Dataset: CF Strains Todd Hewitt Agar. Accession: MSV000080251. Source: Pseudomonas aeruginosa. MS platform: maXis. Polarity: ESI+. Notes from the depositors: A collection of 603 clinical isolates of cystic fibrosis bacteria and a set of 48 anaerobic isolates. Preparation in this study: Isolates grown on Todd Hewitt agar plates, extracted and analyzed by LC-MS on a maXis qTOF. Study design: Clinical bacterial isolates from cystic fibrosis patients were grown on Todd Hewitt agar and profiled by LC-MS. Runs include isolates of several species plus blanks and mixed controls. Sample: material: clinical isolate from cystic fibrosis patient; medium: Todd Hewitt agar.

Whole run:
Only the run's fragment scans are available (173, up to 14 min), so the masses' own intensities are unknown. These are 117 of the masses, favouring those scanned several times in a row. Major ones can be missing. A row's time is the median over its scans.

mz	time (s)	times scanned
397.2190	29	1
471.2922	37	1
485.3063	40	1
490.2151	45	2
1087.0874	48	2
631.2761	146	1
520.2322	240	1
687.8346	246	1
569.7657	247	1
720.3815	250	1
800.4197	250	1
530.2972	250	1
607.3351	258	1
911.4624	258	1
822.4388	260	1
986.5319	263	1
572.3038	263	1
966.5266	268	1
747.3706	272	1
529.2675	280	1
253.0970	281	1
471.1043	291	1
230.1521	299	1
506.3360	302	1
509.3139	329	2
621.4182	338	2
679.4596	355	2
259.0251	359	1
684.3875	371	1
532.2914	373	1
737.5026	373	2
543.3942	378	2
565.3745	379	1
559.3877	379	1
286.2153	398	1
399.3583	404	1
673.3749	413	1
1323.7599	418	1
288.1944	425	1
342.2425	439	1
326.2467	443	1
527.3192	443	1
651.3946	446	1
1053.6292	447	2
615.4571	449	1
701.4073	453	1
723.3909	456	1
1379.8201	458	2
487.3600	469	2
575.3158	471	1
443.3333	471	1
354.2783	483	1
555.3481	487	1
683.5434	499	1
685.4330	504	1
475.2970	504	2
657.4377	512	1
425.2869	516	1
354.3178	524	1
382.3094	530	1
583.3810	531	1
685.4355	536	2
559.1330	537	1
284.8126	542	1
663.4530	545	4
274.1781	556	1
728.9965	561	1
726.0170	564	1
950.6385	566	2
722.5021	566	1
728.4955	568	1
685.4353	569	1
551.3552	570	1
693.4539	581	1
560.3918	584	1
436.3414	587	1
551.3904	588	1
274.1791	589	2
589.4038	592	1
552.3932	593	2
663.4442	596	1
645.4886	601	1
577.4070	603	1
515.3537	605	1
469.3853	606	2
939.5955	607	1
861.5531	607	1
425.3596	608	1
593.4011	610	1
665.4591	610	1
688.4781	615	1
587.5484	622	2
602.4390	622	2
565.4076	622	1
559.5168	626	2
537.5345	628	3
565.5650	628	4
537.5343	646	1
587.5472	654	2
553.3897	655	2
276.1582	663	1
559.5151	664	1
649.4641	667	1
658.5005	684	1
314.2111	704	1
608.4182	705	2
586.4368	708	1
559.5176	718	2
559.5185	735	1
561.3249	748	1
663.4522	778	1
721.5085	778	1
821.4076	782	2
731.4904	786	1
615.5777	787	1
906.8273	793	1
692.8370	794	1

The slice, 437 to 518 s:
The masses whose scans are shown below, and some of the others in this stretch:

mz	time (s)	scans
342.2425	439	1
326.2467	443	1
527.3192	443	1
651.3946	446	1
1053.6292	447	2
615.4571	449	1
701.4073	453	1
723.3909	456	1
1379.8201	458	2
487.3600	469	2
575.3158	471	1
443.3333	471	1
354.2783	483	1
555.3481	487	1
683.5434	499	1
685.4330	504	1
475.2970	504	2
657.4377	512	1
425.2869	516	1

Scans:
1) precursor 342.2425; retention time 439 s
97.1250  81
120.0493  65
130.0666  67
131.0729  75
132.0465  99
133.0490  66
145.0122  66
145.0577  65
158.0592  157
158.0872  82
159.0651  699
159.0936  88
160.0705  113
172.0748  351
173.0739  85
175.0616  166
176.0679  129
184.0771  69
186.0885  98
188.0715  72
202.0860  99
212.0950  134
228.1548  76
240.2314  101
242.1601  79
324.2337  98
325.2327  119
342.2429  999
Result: Tentative composition C22H32NO2+.

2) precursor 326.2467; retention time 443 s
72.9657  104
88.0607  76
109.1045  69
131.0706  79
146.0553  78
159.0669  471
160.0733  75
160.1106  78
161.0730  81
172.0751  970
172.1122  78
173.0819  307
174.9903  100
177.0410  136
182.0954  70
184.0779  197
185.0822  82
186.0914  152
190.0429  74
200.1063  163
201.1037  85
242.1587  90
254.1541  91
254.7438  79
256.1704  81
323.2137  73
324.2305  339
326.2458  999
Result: C22H32NO+; most likely C22H31NO as [M+H]+. No structure assigned. Confidence 0.79.
Fragment ions:
- 160.1106: C11H14N+
- 172.0751: C11H10NO+
- 172.1122: C12H14N+
- 182.0954: C13H12N+
- 186.0914: C12H12NO+
- 200.1063: C13H14NO+
- 254.1541: C17H20NO+
- 256.1704: C17H22NO+
- 326.2458: precursor
Possible structures for C22H31NO [M+H]+ (probability):
- 2-[(Z)-dodec-5-enyl]-1-methylquinolin-4-one, CCCCCCC=CCCCCc1cc(=O)c2ccccc2n1C: 0.13
- 3-[(E)-dodec-1-enyl]-2-methyl-1H-quinolin-4-one, CCCCCCCCCCC=Cc1c(C)[nH]c2ccccc2c1=O: 0.10
- 2-[(Z)-dodec-7-enyl]-1-methylquinolin-4-one, CCCCC=CCCCCCCc1cc(=O)c2ccccc2n1C: 0.10
- 2-[(Z)-dodec-3-enyl]-1-methylquinolin-4-one, CCCCCCCCC=CCCc1cc(=O)c2ccccc2n1C: 0.04
- none of these: 0.63

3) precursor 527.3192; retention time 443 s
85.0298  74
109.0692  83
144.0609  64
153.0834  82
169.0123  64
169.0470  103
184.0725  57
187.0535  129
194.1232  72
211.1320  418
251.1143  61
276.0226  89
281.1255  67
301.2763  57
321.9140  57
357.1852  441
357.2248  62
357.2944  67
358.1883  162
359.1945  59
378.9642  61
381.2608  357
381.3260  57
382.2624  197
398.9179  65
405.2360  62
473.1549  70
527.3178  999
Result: Ion formula C26H48NaO9+; adduct and structure open. This scan alone may not settle the call.

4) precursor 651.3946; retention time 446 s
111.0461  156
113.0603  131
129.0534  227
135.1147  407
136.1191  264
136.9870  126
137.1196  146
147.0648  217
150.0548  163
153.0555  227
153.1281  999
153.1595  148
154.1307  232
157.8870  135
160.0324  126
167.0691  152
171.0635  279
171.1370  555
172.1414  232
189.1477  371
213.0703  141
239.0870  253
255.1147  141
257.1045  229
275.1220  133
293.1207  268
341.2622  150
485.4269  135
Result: C32H59O13+; most likely C32H58O13 as [M+H]+. No structure assigned.

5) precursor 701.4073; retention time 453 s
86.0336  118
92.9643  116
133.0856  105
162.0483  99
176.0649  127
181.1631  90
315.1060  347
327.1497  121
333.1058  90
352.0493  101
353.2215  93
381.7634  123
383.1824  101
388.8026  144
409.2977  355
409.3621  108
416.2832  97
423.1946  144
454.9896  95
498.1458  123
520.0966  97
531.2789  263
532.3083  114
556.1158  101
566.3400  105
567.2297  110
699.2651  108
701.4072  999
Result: Ion formula C34H62NaO13+; adduct and structure open. This scan alone may not settle the call.

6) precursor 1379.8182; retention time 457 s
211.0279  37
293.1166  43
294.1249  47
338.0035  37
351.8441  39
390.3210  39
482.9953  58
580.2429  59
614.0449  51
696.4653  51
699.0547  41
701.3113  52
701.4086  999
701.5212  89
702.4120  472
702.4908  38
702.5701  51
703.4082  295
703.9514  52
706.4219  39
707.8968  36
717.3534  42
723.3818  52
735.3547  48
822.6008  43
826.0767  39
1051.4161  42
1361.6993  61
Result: Tentative composition C68H124NaO26+. Another ion of the same compound would help confirm this. Some main peaks are unassigned, so the spectrum may be mixed.

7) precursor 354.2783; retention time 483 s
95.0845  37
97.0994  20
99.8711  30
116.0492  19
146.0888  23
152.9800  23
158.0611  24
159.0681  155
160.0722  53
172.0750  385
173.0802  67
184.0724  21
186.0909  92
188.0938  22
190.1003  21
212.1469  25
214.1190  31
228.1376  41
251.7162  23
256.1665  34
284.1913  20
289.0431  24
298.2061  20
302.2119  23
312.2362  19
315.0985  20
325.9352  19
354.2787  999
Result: Tentative composition C24H36NO+. This scan alone may not settle the call. Confidence 0.84.
Fragment ions:
- 95.0845: C7H11+
- 116.0492: C8H6N+
- 172.0750: C11H10NO+
- 186.0909: C12H12NO+
- 228.1376: C15H18NO+
- 354.2787: precursor

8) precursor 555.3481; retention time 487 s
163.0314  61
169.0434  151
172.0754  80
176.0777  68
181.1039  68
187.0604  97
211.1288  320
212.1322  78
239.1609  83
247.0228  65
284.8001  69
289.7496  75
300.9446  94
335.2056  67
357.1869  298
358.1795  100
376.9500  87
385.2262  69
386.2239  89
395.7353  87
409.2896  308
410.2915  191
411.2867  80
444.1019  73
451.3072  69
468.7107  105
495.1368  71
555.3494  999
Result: Tentative composition C28H52NaO9+. This scan alone may not settle the call.

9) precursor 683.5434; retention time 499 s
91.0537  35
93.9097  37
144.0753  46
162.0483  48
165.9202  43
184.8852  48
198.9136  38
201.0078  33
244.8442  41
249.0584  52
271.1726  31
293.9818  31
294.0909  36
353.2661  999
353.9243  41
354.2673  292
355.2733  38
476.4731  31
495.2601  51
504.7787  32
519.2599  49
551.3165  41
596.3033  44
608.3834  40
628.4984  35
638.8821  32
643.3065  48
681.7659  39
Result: Ion formula C38H76NaO8+; adduct and structure open. This scan alone may not settle the call. Confidence 0.96.

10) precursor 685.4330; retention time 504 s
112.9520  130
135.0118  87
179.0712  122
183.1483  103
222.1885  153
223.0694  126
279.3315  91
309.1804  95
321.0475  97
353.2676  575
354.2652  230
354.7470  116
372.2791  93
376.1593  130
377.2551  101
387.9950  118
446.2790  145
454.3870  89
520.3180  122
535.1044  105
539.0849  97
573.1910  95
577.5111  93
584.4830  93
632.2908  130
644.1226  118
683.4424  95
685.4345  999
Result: Ion formula C42H63NaO4P+; adduct and structure open. Another ion of the same compound would help confirm this.

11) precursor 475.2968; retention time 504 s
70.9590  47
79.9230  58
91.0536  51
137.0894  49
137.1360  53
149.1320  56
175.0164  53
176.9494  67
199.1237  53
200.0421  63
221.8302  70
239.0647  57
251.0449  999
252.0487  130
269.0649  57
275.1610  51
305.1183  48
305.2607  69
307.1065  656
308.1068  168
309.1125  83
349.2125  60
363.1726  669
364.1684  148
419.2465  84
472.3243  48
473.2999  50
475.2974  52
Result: Tentatively bis(2,4-ditert-butylphenyl) hydrogen phosphate, CC(C)(C)c1ccc(OP(=O)(O)Oc2ccc(C(C)(C)C)cc2C(C)(C)C)c(C(C)(C)C)c1 (C28H43O4P, [M+H]+). Confidence 0.66.
Fragment ions:
- 91.0536: C7H7+
- 149.1320: C11H17+
- 251.0449: C12H12O4P+
- 307.1065: C16H20O4P+
- 363.1726: C20H28O4P+
- 475.2974: precursor
Possible structures for C28H43O4P [M+H]+ (probability):
- bis(2,4-ditert-butylphenyl) hydrogen phosphate, CC(C)(C)c1ccc(OP(=O)(O)Oc2ccc(C(C)(C)C)cc2C(C)(C)C)c(C(C)(C)C)c1: 0.66
- none of these: 0.34

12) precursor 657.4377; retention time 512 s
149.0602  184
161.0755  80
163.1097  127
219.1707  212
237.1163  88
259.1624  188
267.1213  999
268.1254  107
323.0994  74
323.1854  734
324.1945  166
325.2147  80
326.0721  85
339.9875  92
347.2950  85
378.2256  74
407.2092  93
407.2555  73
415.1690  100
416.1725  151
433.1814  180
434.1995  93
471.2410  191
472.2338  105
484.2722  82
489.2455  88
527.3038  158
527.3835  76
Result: C39H61O8+; most likely C39H60O8 as [M+H]+. No structure assigned. This scan alone may not settle the call. Confidence 0.70.
Fragment ions:
- 149.0602: C9H9O2+
- 267.1213: C14H19O5+
- 323.1854: C18H27O5+
- 325.2147: C22H29O2+
- 347.2950: C23H39O2+
- 407.2555: C27H35O3+
- 433.1814: C23H29O8+
- 489.2455: C27H37O8+
- 527.3835: C37H51O2+
Possible structures for C39H60O8 [M+H]+ (probability):
- CC(C)(C)c1cc(CCC(=O)OCC(CO)(CO)COC(=O)CCc2cc(C(C)(C)C)c(O)c(C(C)(C)C)c2)cc(C(C)(C)C)c1O: 0.24
- CC(C)(C)c1cc(CCC(=O)OCC(C)(COC(=O)CCc2cc(C(C)(C)C)c(O)c(C(C)(C)C)c2)C(O)O)cc(C(C)(C)C)c1O: 0.07
- CC(C)(C)c1cc(CCC(=O)OCOCCCOCOC(=O)CCc2cc(C(C)(C)C)c(O)c(C(C)(C)C)c2)cc(C(C)(C)C)c1O: 0.03
- none of these: 0.66

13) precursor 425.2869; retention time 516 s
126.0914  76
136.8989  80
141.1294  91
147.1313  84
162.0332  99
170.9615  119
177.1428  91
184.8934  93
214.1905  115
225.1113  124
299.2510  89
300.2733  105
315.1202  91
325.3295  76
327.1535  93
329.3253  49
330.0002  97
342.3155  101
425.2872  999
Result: Tentative composition C22H42NaO6+. This scan alone may not settle the call.

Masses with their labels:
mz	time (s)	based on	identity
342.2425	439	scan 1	tentatively C22H32NO2+
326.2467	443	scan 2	probably C22H31NO [M+H]+
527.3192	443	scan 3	probably C26H48NaO9+
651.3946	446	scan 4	probably C32H58O13 [M+H]+
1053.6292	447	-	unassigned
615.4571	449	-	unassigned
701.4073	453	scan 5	probably C34H62NaO13+
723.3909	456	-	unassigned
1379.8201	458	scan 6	tentatively C68H124NaO26+ (the spectrum may be mixed)
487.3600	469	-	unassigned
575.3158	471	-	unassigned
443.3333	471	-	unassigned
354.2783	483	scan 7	tentatively C24H36NO+
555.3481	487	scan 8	tentatively C28H52NaO9+
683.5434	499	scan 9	probably C38H76NaO8+
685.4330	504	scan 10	probably C42H63NaO4P+
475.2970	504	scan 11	tentatively bis(2,4-ditert-butylphenyl) hydrogen phosphate, C28H43O4P [M+H]+, usually a lab contaminant
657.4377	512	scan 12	probably C39H60O8 [M+H]+
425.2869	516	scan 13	tentatively C22H42NaO6+